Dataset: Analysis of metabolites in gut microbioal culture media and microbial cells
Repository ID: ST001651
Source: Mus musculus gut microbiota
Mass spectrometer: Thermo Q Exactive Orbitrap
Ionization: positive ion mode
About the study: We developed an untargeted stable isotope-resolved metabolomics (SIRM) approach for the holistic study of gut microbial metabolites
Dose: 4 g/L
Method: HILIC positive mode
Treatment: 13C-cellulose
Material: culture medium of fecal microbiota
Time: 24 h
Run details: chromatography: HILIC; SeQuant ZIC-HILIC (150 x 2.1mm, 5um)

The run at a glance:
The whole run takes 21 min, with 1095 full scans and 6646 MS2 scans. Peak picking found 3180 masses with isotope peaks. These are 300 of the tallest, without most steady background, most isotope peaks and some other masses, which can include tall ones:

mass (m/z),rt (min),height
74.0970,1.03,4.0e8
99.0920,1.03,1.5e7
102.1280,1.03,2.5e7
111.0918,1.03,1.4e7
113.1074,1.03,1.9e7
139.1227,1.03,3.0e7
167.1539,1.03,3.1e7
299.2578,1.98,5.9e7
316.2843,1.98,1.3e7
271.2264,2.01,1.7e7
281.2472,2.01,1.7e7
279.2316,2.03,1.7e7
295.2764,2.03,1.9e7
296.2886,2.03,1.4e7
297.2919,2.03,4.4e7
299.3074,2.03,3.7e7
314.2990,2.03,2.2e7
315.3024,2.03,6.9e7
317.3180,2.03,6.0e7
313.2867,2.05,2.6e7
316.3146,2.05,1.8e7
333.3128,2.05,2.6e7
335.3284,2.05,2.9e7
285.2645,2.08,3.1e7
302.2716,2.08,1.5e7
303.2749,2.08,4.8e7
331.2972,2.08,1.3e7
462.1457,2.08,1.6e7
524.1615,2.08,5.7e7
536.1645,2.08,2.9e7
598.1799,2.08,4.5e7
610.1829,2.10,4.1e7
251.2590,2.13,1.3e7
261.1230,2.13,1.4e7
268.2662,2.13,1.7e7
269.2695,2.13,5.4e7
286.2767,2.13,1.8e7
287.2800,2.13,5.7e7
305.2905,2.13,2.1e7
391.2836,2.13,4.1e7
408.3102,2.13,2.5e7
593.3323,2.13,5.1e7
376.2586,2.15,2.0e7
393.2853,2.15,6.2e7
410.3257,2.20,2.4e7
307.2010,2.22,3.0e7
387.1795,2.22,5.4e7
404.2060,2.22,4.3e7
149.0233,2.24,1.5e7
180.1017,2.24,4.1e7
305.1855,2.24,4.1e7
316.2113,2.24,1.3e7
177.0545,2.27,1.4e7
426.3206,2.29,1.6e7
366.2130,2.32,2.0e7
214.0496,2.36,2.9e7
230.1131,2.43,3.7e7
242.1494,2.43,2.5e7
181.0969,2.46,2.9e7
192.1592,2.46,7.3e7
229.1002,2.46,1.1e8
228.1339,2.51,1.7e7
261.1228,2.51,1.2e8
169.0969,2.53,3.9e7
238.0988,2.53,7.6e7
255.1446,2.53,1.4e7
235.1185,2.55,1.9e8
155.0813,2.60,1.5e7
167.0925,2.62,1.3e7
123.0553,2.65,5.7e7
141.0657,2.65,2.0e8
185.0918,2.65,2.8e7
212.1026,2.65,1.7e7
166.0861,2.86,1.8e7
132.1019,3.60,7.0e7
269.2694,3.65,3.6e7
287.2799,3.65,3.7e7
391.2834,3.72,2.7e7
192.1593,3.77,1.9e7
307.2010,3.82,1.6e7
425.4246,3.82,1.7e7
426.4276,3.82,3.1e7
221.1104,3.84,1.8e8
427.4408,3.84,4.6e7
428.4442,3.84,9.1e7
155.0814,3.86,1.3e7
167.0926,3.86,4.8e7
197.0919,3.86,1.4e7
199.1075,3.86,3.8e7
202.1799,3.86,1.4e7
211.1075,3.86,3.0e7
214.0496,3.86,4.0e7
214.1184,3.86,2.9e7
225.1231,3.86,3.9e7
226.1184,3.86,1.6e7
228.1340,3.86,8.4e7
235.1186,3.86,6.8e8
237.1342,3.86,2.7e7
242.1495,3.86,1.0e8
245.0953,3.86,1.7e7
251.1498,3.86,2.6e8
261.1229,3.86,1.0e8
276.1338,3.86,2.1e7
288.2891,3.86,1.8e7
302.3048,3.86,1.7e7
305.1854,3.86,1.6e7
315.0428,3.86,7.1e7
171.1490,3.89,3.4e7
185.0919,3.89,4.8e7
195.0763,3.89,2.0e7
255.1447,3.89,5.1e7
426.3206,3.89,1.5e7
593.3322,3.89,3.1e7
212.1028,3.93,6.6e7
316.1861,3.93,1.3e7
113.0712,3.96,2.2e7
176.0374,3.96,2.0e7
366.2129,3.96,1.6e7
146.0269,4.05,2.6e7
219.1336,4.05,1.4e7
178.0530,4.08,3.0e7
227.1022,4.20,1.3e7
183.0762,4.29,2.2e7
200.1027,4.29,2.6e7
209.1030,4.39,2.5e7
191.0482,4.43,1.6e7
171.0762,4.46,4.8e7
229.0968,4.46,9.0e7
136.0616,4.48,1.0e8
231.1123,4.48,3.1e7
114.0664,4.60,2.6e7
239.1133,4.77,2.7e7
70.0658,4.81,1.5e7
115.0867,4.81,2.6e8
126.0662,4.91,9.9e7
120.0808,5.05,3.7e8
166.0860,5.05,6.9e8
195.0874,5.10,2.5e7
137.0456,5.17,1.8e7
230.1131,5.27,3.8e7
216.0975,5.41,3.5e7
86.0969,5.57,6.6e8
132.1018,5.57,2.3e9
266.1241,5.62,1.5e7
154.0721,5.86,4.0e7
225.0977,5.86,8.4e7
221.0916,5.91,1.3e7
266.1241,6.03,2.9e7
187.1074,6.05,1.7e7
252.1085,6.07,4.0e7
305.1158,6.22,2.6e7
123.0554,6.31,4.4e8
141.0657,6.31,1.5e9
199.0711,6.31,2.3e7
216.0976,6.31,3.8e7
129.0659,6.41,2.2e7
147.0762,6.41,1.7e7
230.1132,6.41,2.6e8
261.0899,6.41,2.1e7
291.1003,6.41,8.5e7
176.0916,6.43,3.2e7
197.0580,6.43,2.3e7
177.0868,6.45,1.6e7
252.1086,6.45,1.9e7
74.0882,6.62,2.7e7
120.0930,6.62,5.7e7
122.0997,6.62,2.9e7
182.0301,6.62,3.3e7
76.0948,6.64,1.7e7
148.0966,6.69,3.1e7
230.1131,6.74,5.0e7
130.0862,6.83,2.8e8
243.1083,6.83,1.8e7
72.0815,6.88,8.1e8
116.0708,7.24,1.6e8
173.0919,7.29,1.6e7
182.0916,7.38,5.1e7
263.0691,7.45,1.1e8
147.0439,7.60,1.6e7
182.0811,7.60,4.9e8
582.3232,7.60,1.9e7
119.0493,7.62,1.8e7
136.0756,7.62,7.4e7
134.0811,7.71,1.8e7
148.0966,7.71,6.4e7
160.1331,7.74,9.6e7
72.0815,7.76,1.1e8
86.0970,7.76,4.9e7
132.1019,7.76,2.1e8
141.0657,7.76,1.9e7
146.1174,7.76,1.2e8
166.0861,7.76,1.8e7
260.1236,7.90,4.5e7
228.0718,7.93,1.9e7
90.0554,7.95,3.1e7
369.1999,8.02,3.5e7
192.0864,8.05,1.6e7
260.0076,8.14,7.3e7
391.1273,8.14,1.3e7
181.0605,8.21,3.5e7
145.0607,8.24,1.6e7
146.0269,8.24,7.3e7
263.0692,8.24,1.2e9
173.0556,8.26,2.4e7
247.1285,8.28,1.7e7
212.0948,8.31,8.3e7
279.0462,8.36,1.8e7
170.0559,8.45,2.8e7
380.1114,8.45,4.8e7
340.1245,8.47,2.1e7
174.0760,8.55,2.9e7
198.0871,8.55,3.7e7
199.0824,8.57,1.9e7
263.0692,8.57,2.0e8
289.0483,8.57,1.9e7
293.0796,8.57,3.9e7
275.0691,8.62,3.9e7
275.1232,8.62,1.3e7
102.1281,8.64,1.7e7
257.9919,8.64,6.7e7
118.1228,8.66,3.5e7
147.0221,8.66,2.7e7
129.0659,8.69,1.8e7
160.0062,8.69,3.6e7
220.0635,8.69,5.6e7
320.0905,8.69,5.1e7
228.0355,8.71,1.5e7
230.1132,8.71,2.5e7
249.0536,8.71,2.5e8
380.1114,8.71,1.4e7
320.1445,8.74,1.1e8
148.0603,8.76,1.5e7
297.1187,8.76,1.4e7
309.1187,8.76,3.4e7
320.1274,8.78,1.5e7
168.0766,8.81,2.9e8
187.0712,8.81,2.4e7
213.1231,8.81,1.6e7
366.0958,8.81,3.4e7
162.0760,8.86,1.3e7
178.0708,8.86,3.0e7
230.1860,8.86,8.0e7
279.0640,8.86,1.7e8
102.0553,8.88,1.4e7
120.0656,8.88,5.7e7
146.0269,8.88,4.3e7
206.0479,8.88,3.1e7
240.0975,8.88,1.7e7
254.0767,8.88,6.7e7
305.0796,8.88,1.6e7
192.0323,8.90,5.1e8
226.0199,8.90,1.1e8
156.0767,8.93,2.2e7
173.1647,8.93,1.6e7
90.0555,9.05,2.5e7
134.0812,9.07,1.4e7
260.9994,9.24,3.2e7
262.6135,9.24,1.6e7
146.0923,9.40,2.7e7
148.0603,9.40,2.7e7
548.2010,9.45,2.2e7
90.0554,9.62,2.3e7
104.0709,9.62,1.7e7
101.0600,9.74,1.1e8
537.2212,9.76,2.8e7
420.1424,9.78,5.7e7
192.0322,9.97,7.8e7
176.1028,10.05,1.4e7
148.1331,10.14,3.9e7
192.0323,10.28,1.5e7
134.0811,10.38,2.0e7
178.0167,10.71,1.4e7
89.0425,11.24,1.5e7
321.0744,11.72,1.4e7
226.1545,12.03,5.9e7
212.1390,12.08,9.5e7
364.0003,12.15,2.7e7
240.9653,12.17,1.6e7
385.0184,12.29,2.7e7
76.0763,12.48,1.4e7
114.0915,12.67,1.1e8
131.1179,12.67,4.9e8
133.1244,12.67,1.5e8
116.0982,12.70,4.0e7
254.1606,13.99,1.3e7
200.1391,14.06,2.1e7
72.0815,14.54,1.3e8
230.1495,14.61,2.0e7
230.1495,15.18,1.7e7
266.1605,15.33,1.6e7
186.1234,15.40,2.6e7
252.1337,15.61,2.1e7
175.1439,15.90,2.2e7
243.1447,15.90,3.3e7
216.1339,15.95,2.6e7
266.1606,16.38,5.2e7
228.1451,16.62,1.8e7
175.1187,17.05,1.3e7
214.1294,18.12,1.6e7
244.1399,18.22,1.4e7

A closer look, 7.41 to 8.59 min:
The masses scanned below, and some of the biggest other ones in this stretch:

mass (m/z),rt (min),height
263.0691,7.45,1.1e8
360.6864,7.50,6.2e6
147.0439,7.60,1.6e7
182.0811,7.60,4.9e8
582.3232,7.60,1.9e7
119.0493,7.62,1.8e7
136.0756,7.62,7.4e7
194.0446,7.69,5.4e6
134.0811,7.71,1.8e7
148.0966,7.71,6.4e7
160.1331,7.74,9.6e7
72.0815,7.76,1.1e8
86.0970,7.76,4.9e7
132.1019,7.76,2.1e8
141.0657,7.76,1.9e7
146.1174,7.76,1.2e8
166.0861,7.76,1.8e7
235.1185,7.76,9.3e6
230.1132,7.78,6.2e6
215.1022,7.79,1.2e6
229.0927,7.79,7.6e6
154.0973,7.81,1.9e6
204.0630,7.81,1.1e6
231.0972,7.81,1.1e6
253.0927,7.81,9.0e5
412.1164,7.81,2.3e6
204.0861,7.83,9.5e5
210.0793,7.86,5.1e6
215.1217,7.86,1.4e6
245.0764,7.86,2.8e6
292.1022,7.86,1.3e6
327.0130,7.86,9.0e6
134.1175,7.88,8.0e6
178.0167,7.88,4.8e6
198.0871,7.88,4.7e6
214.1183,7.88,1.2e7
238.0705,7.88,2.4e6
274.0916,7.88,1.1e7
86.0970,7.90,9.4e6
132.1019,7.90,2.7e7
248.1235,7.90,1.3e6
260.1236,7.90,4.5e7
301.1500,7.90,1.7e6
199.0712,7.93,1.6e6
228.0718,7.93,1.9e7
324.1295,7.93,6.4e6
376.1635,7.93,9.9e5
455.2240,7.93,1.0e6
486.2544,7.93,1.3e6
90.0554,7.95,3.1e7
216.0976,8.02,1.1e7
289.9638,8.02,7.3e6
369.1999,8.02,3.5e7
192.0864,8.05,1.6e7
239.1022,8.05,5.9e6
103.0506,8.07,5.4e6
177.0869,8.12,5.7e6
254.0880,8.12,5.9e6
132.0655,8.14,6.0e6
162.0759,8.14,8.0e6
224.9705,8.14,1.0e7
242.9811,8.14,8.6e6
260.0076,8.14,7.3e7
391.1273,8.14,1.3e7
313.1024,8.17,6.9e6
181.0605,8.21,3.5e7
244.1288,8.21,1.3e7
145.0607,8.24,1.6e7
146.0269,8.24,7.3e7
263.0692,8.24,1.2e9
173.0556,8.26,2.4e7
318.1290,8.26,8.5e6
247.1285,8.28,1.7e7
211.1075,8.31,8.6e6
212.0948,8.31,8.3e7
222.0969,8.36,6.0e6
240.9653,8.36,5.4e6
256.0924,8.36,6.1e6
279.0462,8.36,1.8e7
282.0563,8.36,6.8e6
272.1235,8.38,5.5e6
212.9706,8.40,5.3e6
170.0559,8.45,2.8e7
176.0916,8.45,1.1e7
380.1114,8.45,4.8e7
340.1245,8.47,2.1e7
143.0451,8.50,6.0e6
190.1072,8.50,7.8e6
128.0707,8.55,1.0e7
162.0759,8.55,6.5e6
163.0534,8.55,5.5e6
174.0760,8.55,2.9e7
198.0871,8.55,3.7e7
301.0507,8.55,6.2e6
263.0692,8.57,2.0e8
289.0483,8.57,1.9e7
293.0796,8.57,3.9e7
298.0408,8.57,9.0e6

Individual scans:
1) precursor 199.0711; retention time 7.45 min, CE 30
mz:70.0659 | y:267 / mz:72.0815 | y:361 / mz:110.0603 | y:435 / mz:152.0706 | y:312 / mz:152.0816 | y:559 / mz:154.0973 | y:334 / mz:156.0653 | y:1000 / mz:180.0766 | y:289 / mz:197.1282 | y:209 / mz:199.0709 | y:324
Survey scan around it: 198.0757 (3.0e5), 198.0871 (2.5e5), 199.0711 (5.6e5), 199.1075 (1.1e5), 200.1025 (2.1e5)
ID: Best ion formula, uncertain: C8H11N2O4+.

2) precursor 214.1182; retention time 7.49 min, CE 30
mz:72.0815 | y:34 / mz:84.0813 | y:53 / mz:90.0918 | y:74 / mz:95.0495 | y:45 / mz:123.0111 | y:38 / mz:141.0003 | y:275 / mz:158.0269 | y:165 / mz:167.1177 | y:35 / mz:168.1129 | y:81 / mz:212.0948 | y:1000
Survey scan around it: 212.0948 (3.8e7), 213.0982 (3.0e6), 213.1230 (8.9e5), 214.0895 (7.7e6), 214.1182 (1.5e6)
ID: The ion is C9H16N3O3+. Another ion of the same compound would help confirm this. Much of the strong signal is not assigned to this ion. The spectrum may be mixed.

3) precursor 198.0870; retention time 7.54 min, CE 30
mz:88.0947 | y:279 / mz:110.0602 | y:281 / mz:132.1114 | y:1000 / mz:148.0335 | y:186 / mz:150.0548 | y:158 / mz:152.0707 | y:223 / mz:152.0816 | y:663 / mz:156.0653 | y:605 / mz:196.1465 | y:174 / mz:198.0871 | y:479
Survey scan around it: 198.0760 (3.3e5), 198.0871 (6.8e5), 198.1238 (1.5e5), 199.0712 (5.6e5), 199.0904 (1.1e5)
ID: C8H12N3O3+; most likely C8H11N3O3 as [M+H]+. No structure assigned.

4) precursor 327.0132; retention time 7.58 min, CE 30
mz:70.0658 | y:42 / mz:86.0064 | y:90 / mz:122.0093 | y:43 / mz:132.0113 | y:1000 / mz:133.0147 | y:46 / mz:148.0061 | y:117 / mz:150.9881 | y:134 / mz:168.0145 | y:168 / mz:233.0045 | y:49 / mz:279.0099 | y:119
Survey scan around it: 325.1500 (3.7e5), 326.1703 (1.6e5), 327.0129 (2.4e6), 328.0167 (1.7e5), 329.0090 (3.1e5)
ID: C9H15N2O5S3+; most likely C9H14N2O5S3 as [M+H]+. No structure assigned. (p = 0.84).
Peak assignments:
  70.0658 = C4H8N+
  86.0064 = C3H4NS+
  132.0113 = C4H6NO2S+
  148.0061 = C4H6NO3S+
  150.9881 = C4H7O2S2+
  168.0145 = C4H10NO2S2+
  233.0045 = C7H9N2O3S2+ (loss of C2H6O2S)
  279.0099 = C8H11N2O5S2+ (loss of CH4S)

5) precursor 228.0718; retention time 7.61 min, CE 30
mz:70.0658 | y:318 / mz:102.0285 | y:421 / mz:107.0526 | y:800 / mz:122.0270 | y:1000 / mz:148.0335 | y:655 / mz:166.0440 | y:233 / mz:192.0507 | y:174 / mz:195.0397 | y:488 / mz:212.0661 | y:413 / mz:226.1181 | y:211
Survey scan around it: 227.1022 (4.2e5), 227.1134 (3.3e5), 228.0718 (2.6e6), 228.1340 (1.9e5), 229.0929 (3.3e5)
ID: Mass differences fit 2 H2O to 192.0507. No confident formula. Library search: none.

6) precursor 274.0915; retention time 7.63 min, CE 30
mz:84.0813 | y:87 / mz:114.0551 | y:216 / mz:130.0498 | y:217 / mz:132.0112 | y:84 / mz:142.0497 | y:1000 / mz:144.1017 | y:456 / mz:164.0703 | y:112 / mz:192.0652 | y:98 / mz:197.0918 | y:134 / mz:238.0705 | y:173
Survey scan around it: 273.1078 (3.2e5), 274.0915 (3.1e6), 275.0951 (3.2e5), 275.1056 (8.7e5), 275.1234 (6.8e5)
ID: Best ion formula, uncertain: C11H16NO7+. (p = 0.59).
Peak assignments:
  84.0813 = C5H10N+
  114.0551 = C5H8NO2+
  130.0498 = C5H8NO3+
  142.0497 = C6H8NO3+
  144.1017 = C7H14NO2+
  164.0703 = C9H10NO2+
  192.0652 = C10H10NO3+
  238.0705 = C11H12NO5+ (loss of 2 H2O)

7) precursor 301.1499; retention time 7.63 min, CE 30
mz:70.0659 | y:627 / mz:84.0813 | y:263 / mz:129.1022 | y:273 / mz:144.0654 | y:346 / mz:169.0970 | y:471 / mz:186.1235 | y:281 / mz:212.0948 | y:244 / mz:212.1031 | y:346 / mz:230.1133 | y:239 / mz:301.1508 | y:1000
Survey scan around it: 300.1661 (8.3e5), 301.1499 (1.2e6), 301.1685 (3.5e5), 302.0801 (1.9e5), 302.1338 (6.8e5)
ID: Best ion formula, uncertain: C12H21N4O5+. (p = 0.69).
Peak assignments:
  70.0659 = C4H8N+
  84.0813 = C5H10N+
  129.1022 = C6H13N2O+
  144.0654 = C6H10NO3+
  169.0970 = C8H13N2O2+
  186.1235 = C8H16N3O2+
  212.1031 = C9H14N3O3+ (loss of C3H7NO2)
  230.1133 = C9H16N3O4+ (loss of C3H5NO)
  301.1508 = precursor

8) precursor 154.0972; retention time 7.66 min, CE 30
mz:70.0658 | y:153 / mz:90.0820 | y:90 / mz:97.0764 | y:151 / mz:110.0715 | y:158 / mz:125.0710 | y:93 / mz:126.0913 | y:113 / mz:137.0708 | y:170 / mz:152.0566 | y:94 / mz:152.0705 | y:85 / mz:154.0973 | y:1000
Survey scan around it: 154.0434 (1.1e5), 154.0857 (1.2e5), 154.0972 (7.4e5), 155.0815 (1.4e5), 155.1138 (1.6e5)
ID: C7H12N3O+; most likely C7H11N3O as [M+H]+. No structure assigned. (p = 0.83).
Peak assignments:
  70.0658 = C4H8N+ (loss of C3H4N2O)
  97.0764 = C5H9N2+ (loss of C2H3NO)
  110.0715 = C5H8N3+ (loss of C2H4O)
  125.0710 = C6H9N2O+ (loss of CH3N)
  137.0708 = C7H9N2O+ (loss of NH3)
  154.0973 = precursor

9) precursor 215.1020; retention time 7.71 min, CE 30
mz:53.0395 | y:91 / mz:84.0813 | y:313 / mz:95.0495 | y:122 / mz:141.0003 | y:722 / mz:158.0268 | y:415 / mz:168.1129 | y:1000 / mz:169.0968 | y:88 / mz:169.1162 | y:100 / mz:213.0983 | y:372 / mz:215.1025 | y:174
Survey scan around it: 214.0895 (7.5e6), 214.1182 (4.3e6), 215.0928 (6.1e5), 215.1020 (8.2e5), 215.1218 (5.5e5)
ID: Low-mass fragments fit 95.0495 C6H7O+, 84.0813 C5H10N+, 53.0395 C4H5+. Commonly read as 84.0813 (lysine or pipecolate immonium), though other structures fit. No confident formula. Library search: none. The spectrum may be mixed.

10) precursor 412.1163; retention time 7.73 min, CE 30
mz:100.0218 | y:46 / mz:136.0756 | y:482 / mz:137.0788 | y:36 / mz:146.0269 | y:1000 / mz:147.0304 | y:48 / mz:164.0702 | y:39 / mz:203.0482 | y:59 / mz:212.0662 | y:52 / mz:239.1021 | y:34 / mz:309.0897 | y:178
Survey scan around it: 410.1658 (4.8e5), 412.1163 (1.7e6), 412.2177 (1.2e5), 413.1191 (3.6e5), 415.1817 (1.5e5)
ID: Ranked ion formulas (unconfirmed): C17H22N3O7S+ 0.52. Top candidate: [M+H]+ of C17H21N3O7S. Under C17H22N3O7S+: peaks explained: 309.0897 C14H17N2O4S+, 212.0662 C8H10N3O4+, 146.0269 C5H8NO2S+, 136.0756 C8H10NO+, 100.0218 C4H6NS+. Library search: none.

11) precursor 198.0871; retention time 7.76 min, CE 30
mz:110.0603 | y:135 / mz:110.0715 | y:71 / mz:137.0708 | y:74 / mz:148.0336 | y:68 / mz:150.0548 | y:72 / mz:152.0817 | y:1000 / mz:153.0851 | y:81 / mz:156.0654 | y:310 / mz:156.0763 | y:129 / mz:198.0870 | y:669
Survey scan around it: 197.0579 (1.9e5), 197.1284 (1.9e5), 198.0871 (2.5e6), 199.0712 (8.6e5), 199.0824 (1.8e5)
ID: C8H12N3O3+; most likely C8H11N3O3 as [M+H]+. No structure assigned. (p = 0.97).
Peak assignments:
  110.0603 = C6H8NO+ (loss of C2H4N2O2)
  110.0715 = C5H8N3+ (loss of C3H4O3)
  137.0708 = C7H9N2O+ (loss of CH3NO2)
  152.0817 = C7H10N3O+ (loss of CH2O2)
  156.0654 = C7H10NO3+ (loss of CH2N2)
  156.0763 = C6H10N3O2+ (loss of C2H2O)
  198.0870 = precursor
Chance of each structure for C8H11N3O3 [M+H]+:
  0.07 3-(2-acetyl-1H-imidazol-5-yl)-2-aminopropanoic acid, CC(=O)c1ncc(CC(N)C(=O)O)[nH]1
  0.06 N-Acetylhistidine, CC(=O)NC(Cc1cnc[nH]1)C(=O)O
  0.87 other

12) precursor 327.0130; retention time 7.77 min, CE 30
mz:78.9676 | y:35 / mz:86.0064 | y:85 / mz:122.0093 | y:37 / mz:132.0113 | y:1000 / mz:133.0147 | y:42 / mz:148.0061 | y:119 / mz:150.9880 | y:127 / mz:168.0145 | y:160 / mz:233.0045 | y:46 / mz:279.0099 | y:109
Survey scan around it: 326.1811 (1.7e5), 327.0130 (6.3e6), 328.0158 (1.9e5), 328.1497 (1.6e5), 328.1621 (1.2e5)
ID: C9H15N2O5S3+; most likely C9H14N2O5S3 as [M+H]+. No structure assigned. (p = 0.84).
Peak assignments:
  86.0064 = C3H4NS+
  132.0113 = C4H6NO2S+
  148.0061 = C4H6NO3S+
  150.9880 = C4H7O2S2+
  168.0145 = C4H10NO2S2+
  233.0045 = C7H9N2O3S2+ (loss of C2H6O2S)
  279.0099 = C8H11N2O5S2+ (loss of CH4S)

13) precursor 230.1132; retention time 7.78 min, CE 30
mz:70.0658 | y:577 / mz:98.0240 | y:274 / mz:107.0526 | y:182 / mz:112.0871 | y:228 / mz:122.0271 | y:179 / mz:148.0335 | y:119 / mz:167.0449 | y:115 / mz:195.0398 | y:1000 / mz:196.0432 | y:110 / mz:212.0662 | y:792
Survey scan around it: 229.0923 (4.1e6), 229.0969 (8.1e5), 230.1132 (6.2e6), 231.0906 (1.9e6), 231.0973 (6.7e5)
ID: C9H16N3O4+; most likely C9H15N3O4 as [M+H]+. No structure assigned. Much of the strong signal is not assigned to this ion.

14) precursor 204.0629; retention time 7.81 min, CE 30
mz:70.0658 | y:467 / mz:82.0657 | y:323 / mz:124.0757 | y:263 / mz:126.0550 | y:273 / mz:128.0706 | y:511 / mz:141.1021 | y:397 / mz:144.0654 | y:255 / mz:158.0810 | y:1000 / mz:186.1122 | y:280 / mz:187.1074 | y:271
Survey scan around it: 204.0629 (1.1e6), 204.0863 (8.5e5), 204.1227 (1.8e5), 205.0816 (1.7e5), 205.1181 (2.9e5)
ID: The ion is C9H11NNaO3+. Another ion of the same compound would help confirm this.

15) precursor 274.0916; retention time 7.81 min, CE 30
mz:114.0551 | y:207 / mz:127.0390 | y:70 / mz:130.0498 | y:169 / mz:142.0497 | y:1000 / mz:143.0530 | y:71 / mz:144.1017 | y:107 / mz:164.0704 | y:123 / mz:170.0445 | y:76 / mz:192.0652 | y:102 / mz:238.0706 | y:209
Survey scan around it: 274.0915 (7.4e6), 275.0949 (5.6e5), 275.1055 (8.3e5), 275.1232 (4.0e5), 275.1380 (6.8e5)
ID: Best ion formula, uncertain: C11H16NO7+. (p = 0.59).
Peak assignments:
  114.0551 = C5H8NO2+
  127.0390 = C6H7O3+
  130.0498 = C5H8NO3+
  142.0497 = C6H8NO3+
  144.1017 = C7H14NO2+
  164.0704 = C9H10NO2+
  170.0445 = C7H8NO4+
  192.0652 = C10H10NO3+
  238.0706 = C11H12NO5+ (loss of 2 H2O)

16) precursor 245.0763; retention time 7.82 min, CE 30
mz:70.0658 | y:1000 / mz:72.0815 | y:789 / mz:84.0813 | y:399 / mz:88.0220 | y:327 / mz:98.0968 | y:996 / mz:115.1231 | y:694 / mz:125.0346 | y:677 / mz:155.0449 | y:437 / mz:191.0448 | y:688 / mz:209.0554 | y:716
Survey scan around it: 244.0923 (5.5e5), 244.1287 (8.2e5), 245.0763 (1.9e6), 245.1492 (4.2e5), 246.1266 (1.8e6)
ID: [M+H]+ of C9H12N2O6; a weak lead is Pseudouridine, O=c1[nH]cc(C2OC(CO)C(O)C2O)c(=O)[nH]1 or something close to it. (p = 0.61).
Peak assignments:
  70.0658 = C4H8N+
  72.0815 = C4H10N+
  84.0813 = C5H10N+
  98.0968 = C6H12N+
  125.0346 = C5H5N2O2+
  155.0449 = C6H7N2O3+ (loss of C3H6O3)
  191.0448 = C9H7N2O3+ (loss of 3 H2O)
  209.0554 = C9H9N2O4+ (loss of 2 H2O)
Chance of each structure for C9H12N2O6 [M+H]+:
  0.12 Pseudouridine, O=c1[nH]cc(C2OC(CO)C(O)C2O)c(=O)[nH]1
  0.04 O=C1C=NC(C2OC(CO)C(O)C2O)C(=O)N1
  0.04 5-(3,4,5-trihydroxyoxan-2-yl)-1H-pyrimidine-2,4-dione, O=c1[nH]cc(C2OCC(O)C(O)C2O)c(=O)[nH]1
  0.80 other

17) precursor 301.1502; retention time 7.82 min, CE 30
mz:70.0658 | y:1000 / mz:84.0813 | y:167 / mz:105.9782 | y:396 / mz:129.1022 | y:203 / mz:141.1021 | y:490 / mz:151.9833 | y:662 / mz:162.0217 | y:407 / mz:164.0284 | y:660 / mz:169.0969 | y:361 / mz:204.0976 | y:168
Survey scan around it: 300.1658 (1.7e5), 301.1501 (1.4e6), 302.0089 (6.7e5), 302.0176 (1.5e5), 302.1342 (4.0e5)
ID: [M+H]+ of C12H20N4O5; a weak lead is Pro-Ala-Asn, CC(NC(=O)C1CCCN1)C(=O)NC(CC(N)=O)C(=O)O or something close to it. (p = 0.52). Likely class: Peptidomimetics.
Peak assignments:
  70.0658 = C4H8N+
  84.0813 = C5H10N+
  105.9782 = CNO5+
  129.1022 = C6H13N2O+
  141.1021 = C7H13N2O+
  169.0969 = C8H13N2O2+
  204.0976 = C7H14N3O4+ (loss of C5H7NO)
Chance of each structure for C12H20N4O5 [M+H]+:
  0.50 Pro-Ala-Asn, CC(NC(=O)C1CCCN1)C(=O)NC(CC(N)=O)C(=O)O
  0.50 other

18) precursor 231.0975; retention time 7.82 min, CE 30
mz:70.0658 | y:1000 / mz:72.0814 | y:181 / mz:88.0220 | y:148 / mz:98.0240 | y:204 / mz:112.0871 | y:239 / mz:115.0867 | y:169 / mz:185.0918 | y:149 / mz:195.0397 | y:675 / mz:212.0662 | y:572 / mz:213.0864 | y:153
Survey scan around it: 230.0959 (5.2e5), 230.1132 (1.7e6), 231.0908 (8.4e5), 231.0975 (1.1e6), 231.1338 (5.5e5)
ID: Best ion formula, uncertain: C9H15N2O5+. The spectrum may be mixed.

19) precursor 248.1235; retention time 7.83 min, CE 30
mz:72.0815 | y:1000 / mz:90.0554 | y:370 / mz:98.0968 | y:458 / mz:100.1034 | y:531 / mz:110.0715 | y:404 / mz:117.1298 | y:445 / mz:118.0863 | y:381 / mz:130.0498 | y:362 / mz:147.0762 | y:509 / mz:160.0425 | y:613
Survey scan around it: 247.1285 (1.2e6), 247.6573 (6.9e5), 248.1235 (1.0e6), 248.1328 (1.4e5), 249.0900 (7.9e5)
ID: C9H18N3O5+; most likely C9H17N3O5 as [M+H]+. No structure assigned. (p = 0.93).
Peak assignments:
  72.0815 = C4H10N+
  90.0554 = C3H8NO2+
  98.0968 = C6H12N+
  110.0715 = C5H8N3+
  118.0863 = C5H12NO2+
  130.0498 = C5H8NO3+
  147.0762 = C5H11N2O3+
Chance of each structure for C9H17N3O5 [M+H]+:
  0.14 H-thr-gln-oh, CC(O)C(N)C(=O)NC(CCC(N)=O)C(=O)O
  0.86 other

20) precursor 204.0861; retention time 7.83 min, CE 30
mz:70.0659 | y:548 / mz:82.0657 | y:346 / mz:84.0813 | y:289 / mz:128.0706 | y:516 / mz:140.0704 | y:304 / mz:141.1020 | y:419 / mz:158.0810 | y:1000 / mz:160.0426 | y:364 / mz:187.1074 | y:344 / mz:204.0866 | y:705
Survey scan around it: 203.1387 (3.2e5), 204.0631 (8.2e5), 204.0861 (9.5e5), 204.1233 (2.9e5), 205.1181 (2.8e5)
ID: C8H14NO5+; most likely C8H13NO5 as [M+H]+. No structure assigned. (p = 0.92).
Peak assignments:
  70.0659 = C4H8N+
  82.0657 = C5H8N+
  84.0813 = C5H10N+
  128.0706 = C6H10NO2+ (loss of C2H4O3)
  140.0704 = C7H10NO2+ (loss of CH2O2 + H2O)
  158.0810 = C7H12NO3+ (loss of CH2O2)
  204.0866 = precursor

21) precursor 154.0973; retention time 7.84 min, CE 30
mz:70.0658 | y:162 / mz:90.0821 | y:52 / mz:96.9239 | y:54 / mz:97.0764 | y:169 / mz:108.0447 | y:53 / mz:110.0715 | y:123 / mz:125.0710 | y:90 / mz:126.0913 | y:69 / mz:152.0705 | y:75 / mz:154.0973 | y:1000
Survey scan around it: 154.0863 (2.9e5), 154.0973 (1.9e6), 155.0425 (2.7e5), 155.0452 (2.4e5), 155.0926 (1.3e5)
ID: C7H12N3O+; most likely C7H11N3O as [M+H]+. No structure assigned. (p = 0.81).
Peak assignments:
  70.0658 = C4H8N+ (loss of C3H4N2O)
  97.0764 = C5H9N2+ (loss of C2H3NO)
  108.0447 = C6H6NO+ (loss of CH6N2)
  110.0715 = C5H8N3+ (loss of C2H4O)
  125.0710 = C6H9N2O+ (loss of CH3N)
  154.0973 = precursor

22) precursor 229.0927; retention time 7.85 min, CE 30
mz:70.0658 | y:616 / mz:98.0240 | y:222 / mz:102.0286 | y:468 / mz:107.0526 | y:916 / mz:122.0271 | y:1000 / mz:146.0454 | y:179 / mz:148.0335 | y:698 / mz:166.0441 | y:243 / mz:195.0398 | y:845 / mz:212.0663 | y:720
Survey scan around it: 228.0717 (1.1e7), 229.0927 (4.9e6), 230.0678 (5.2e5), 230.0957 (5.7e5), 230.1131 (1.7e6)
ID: Mass differences fit NH3 to 212.0663. Low-mass fragments fit 98.0240 C4H4NO2+, 70.0658 C4H8N+. Commonly read as 70.0658 (proline immonium), though other structures fit. No confident formula. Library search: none.

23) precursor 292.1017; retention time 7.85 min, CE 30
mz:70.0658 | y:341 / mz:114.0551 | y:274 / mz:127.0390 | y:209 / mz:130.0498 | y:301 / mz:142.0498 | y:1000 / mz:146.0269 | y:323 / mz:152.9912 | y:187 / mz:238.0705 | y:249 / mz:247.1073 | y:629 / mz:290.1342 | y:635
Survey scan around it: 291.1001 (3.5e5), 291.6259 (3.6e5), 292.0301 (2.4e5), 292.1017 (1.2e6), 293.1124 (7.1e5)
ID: Best ion formula, uncertain: C11H18NO8+. (p = 0.65).
Peak assignments:
  70.0658 = C4H8N+
  114.0551 = C5H8NO2+
  127.0390 = C6H7O3+
  130.0498 = C5H8NO3+
  142.0498 = C6H8NO3+
  238.0705 = C11H12NO5+ (loss of 3 H2O)

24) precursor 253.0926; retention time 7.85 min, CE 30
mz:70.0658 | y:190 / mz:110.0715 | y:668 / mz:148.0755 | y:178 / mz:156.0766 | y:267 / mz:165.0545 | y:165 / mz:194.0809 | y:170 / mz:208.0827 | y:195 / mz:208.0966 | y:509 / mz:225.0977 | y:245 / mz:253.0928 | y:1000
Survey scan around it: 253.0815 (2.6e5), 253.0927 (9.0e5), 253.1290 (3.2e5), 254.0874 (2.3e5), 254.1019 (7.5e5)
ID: The ion is C10H13N4O4+. (p = 0.94).
Peak assignments:
  70.0658 = C4H8N+
  110.0715 = C5H8N3+
  148.0755 = C9H10NO+
  156.0766 = C6H10N3O2+ (loss of C4H3NO2)
  208.0966 = C9H12N4O2+•
  225.0977 = C9H13N4O3+ (loss of CO)
  253.0928 = precursor

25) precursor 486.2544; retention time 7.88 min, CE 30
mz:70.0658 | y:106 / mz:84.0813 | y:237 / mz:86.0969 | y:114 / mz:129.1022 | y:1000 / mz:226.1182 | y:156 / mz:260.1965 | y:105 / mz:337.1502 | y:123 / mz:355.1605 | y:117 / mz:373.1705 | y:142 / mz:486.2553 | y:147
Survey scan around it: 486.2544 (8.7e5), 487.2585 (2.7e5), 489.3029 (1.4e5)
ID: Best ion formula, uncertain: C21H36N5O8+. (p = 0.80).
Peak assignments:
  70.0658 = C4H8N+
  84.0813 = C5H10N+
  86.0969 = C5H12N+
  129.1022 = C6H13N2O+
  226.1182 = C10H16N3O3+
  260.1965 = C12H26N3O3+
  337.1502 = C15H21N4O5+
  355.1605 = C15H23N4O6+
  373.1705 = C15H25N4O7+
  486.2553 = precursor

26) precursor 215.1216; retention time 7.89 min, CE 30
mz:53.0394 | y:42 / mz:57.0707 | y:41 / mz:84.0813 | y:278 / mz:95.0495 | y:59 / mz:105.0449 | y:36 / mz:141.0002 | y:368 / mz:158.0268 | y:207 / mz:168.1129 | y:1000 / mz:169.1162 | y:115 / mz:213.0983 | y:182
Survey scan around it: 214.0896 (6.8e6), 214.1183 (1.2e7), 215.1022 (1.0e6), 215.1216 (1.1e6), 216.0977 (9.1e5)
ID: Low-mass fragments fit 95.0495 C6H7O+, 84.0813 C5H10N+. Commonly read as 84.0813 (lysine or pipecolate immonium), though other structures fit. No confident formula. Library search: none. The spectrum may be mixed.

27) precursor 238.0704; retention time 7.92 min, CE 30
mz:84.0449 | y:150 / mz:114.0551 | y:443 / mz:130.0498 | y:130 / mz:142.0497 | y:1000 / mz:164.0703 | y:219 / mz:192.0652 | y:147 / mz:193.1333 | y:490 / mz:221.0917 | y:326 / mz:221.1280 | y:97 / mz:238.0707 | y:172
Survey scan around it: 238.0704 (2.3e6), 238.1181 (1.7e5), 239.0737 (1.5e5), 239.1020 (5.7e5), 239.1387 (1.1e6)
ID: This mass peaks at the same time as that of scan 6, whose fragments include this mass, so it may be a piece broken off in the ion source. Without that clue: [M+H]+ of C11H11NO5; a weak lead is O=C(CN1C(=O)CCC1C(=O)O)c1ccco1 or something close to it. (p = 0.51).
Peak assignments:
  84.0449 = C4H6NO+
  114.0551 = C5H8NO2+
  130.0498 = C5H8NO3+
  142.0497 = C6H8NO3+ (loss of C5H4O2)
  164.0703 = C9H10NO2+ (loss of C2H2O3)
  192.0652 = C10H10NO3+ (loss of CH2O2)
  238.0707 = precursor
Chance of each structure for C11H11NO5 [M+H]+:
  0.36 O=C(CN1C(=O)CCC1C(=O)O)c1ccco1
  0.64 other

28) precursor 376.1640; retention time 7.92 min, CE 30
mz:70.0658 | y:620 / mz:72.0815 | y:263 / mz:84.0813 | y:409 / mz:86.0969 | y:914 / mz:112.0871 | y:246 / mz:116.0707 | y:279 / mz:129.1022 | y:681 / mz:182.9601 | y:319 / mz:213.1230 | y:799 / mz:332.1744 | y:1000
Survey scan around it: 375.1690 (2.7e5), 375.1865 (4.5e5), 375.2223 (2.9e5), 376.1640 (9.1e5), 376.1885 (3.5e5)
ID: Mass differences fit CO2 to 332.1744. Low-mass fragments fit 116.0707 C5H10NO2+, 86.0969 C5H12N+, 84.0813 C5H10N+, 72.0815 C4H10N+, 70.0658 C4H8N+. Commonly read as 86.0969 (leucine or isoleucine immonium), 84.0813 (lysine or pipecolate immonium), 70.0658 (proline immonium), though other structures fit. No confident formula. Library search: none.

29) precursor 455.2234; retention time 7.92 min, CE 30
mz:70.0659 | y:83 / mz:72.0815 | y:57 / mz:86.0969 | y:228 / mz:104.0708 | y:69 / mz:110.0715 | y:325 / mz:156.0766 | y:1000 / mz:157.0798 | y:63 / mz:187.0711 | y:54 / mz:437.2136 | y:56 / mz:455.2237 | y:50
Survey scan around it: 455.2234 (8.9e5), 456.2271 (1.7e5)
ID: C19H31N6O7+; most likely C19H30N6O7 as [M+H]+. No structure assigned. (p = 0.98).
Peak assignments:
  70.0659 = C4H8N+
  72.0815 = C4H10N+
  86.0969 = C5H12N+
  104.0708 = C4H10NO2+
  110.0715 = C5H8N3+
  156.0766 = C6H10N3O2+
  187.0711 = C7H11N2O4+
  437.2136 = C19H29N6O6+ (loss of H2O)
  455.2237 = precursor

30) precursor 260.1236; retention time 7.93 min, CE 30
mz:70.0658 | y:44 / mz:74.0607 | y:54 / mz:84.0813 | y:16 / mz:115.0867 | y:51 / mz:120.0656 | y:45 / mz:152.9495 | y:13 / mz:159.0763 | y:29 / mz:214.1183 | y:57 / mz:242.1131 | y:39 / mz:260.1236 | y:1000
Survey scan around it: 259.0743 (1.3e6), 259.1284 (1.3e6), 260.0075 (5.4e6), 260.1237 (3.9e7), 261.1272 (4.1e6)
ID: C10H18N3O5+; most likely C10H17N3O5 as [M+H]+. No structure assigned. (p = 0.83).
Peak assignments:
  70.0658 = C4H8N+
  74.0607 = C3H8NO+
  84.0813 = C5H10N+
  115.0867 = C5H11N2O+
  120.0656 = C4H10NO3+
  159.0763 = C6H11N2O3+
  214.1183 = C9H16N3O3+ (loss of CH2O2)
  242.1131 = C10H16N3O4+ (loss of H2O)
  260.1236 = precursor

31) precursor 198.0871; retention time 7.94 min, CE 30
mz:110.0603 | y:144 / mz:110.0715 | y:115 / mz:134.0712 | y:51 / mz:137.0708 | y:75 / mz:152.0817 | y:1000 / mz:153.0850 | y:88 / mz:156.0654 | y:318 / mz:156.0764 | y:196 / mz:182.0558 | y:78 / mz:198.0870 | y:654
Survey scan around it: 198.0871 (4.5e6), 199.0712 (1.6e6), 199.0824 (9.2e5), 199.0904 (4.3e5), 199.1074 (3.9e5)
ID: C8H12N3O3+; most likely C8H11N3O3 as [M+H]+. No structure assigned. (p = 0.97).
Peak assignments:
  110.0603 = C6H8NO+ (loss of C2H4N2O2)
  110.0715 = C5H8N3+ (loss of C3H4O3)
  134.0712 = C7H8N3+ (loss of CH2O2 + H2O)
  137.0708 = C7H9N2O+ (loss of CH3NO2)
  152.0817 = C7H10N3O+ (loss of CH2O2)
  156.0654 = C7H10NO3+ (loss of CH2N2)
  156.0764 = C6H10N3O2+ (loss of C2H2O)
  182.0558 = C7H8N3O3+ (loss of CH4)
  198.0870 = precursor
Chance of each structure for C8H11N3O3 [M+H]+:
  0.07 3-(2-acetyl-1H-imidazol-5-yl)-2-aminopropanoic acid, CC(=O)c1ncc(CC(N)C(=O)O)[nH]1
  0.06 N-Acetylhistidine, CC(=O)NC(Cc1cnc[nH]1)C(=O)O
  0.87 other

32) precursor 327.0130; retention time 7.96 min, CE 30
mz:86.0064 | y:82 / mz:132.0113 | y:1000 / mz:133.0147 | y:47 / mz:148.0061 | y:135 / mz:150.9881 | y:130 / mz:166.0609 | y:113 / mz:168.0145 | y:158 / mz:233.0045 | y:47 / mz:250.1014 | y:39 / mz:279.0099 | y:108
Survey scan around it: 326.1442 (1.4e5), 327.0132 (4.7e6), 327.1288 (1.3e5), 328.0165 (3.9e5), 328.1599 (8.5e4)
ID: C9H15N2O5S3+; most likely C9H14N2O5S3 as [M+H]+. No structure assigned. (p = 0.84). Likely class: Carboxylic acids and derivatives.
Peak assignments:
  86.0064 = C3H4NS+
  132.0113 = C4H6NO2S+
  148.0061 = C4H6NO3S+
  150.9881 = C4H7O2S2+
  168.0145 = C4H10NO2S2+
  233.0045 = C7H9N2O3S2+ (loss of C2H6O2S)
  279.0099 = C8H11N2O5S2+ (loss of CH4S)

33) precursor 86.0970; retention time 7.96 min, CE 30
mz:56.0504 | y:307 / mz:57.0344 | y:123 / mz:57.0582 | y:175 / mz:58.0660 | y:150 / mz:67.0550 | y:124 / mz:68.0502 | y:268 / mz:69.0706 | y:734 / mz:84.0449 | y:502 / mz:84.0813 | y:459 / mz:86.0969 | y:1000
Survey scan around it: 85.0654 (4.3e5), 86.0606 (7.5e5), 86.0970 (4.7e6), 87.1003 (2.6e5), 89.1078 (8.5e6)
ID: C5H12N+; most likely C5H11N as [M+H]+. No structure assigned.

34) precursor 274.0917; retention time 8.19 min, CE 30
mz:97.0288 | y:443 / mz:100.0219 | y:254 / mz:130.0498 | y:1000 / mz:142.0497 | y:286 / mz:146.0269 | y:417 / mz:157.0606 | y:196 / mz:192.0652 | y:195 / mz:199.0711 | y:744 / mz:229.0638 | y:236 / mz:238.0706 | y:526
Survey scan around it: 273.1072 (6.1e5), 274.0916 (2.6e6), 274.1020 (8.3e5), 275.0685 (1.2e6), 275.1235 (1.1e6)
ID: Mass differences fit 2 H2O to 238.0706, C5H8O4 to 142.0497. Low-mass fragments fit 157.0606 C6H9N2O3+, 142.0497 C6H8NO3+, 130.0498 C5H8NO3+, 97.0288 C5H5O2+. No confident formula. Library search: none.

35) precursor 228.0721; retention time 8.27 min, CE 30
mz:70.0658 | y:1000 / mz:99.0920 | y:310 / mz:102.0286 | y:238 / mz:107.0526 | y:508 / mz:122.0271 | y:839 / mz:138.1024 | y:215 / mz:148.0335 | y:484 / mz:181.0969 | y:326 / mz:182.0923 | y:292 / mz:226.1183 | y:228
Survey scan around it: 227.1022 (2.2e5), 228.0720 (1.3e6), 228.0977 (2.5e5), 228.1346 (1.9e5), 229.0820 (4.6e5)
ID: No confident formula. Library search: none.

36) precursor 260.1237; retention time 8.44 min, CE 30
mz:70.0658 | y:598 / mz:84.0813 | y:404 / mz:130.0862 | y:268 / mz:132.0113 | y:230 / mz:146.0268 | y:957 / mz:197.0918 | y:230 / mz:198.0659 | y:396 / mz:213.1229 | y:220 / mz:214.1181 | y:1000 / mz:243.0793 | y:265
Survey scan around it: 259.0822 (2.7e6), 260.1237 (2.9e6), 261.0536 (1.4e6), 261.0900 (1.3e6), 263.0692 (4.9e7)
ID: Best ion formula, uncertain: C10H18N3O5+. (p = 0.61). Likely class: Carboxylic acids and derivatives.
Peak assignments:
  70.0658 = C4H8N+
  84.0813 = C5H10N+
  130.0862 = C6H12NO2+
  197.0918 = C9H13N2O3+ (loss of CH5NO2)
  214.1181 = C9H16N3O3+ (loss of CH2O2)

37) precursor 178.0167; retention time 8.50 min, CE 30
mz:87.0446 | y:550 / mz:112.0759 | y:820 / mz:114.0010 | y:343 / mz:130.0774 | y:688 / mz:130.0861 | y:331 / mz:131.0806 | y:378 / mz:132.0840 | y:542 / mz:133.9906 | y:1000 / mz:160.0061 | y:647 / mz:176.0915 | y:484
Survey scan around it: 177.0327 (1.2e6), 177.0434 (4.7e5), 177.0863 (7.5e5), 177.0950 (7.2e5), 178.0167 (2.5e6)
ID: C5H8NO4S+; most likely C5H7NO4S as [M+H]+. No structure assigned. Much of the strong signal is not assigned to this ion.

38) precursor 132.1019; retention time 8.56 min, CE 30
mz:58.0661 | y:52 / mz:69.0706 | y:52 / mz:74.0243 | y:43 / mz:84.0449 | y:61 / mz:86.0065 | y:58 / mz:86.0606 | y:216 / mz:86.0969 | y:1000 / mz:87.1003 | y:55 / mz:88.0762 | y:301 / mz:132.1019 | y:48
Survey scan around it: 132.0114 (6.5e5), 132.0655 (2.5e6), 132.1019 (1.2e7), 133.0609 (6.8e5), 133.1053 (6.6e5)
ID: C6H14NO2+; most likely C6H13NO2 as [M+H]+. No structure assigned. (p = 1.00).
Peak assignments:
  58.0661 = C3H8N+ (loss of C3H6O2)
  69.0706 = C5H9+ (loss of CH5NO2)
  74.0243 = C2H4NO2+ (loss of C4H10)
  84.0449 = C4H6NO+
  86.0606 = C4H8NO+ (loss of C2H6O)
  86.0969 = C5H12N+ (loss of CH2O2)
  88.0762 = C4H10NO+ (loss of C2H4O)
  132.1019 = precursor
Chance of each structure for C6H13NO2 [M+H]+:
  0.16 Leucine, CC(C)CC(N)C(=O)O
  0.06 Isoleucine, CCC(C)C(N)C(=O)O
  0.78 other

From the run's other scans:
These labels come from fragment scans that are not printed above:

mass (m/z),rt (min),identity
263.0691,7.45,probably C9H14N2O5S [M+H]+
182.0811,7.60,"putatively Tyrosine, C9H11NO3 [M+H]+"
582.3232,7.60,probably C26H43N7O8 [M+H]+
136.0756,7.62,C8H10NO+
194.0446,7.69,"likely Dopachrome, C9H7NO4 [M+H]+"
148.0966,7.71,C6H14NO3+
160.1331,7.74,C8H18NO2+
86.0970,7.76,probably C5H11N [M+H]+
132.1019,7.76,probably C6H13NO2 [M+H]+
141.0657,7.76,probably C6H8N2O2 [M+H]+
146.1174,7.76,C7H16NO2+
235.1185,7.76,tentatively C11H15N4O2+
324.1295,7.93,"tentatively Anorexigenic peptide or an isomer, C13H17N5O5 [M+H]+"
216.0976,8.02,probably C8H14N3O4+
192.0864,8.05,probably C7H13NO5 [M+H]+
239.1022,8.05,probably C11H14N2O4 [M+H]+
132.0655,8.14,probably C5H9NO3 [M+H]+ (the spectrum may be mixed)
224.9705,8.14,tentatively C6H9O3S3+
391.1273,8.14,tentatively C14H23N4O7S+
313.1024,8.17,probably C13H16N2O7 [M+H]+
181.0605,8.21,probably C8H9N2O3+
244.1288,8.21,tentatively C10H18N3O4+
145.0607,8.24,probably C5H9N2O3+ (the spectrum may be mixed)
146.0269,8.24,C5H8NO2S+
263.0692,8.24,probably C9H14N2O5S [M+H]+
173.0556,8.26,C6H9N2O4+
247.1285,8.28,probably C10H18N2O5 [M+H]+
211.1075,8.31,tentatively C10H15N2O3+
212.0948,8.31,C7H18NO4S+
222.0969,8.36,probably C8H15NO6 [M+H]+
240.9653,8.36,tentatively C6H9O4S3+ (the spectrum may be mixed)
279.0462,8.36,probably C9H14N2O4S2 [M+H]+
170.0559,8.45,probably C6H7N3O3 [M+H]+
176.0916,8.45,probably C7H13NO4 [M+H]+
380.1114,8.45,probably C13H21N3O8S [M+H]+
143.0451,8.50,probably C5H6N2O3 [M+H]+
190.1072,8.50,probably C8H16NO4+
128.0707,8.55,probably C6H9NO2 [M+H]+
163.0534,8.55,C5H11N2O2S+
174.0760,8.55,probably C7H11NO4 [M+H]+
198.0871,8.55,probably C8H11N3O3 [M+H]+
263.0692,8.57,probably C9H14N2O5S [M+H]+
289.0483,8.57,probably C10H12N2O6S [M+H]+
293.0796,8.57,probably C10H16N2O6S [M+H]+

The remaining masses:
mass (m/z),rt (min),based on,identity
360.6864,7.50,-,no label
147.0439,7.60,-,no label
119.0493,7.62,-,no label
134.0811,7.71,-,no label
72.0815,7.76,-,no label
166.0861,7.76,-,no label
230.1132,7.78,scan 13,probably C9H15N3O4 [M+H]+ (the spectrum may be mixed)
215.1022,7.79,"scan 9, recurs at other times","no label (perhaps background, or a peak's tail)"
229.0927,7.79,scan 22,no label
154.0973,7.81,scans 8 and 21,probably C7H11N3O [M+H]+
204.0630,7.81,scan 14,probably C9H11NNaO3+
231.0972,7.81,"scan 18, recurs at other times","tentatively C9H15N2O5+ (the spectrum may be mixed) (perhaps background, or a peak's tail)"
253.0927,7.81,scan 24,C10H13N4O4+
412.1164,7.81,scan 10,no label
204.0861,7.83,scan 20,probably C8H13NO5 [M+H]+
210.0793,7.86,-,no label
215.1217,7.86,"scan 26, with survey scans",probably an isotope peak of 214.1183
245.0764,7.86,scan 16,"tentatively Pseudouridine or an isomer, C9H12N2O6 [M+H]+"
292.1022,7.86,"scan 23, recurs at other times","tentatively C11H18NO8+ (perhaps background, or a peak's tail)"
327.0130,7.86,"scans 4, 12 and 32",probably C9H14N2O5S3 [M+H]+
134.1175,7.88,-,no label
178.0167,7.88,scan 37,probably C5H7NO4S [M+H]+ (the spectrum may be mixed)
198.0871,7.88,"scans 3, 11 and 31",probably C8H11N3O3 [M+H]+
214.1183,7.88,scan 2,probably C9H16N3O3+ (the spectrum may be mixed)
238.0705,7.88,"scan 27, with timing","tentatively O=C(CN1C(=O)CCC1C(=O)O)c1ccco1 or an isomer, C11H11NO5 [M+H]+, though it may just be an in-source fragment of the molecule that gives 274.0916 (tentatively C11H16NO7+)"
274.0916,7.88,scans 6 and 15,tentatively C11H16NO7+
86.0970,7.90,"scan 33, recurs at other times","probably C5H11N [M+H]+ (perhaps background, or a peak's tail)"
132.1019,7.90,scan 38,probably C6H13NO2 [M+H]+
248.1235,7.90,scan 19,probably C9H17N3O5 [M+H]+
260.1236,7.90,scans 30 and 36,probably C10H17N3O5 [M+H]+
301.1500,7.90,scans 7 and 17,"tentatively Pro-Ala-Asn or an isomer, C12H20N4O5 [M+H]+"
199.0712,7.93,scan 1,tentatively C8H11N2O4+
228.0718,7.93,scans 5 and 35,no label
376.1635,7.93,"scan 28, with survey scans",probably an isotope peak of 374.1660
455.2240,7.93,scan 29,probably C19H30N6O7 [M+H]+
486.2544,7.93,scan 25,tentatively C21H36N5O8+
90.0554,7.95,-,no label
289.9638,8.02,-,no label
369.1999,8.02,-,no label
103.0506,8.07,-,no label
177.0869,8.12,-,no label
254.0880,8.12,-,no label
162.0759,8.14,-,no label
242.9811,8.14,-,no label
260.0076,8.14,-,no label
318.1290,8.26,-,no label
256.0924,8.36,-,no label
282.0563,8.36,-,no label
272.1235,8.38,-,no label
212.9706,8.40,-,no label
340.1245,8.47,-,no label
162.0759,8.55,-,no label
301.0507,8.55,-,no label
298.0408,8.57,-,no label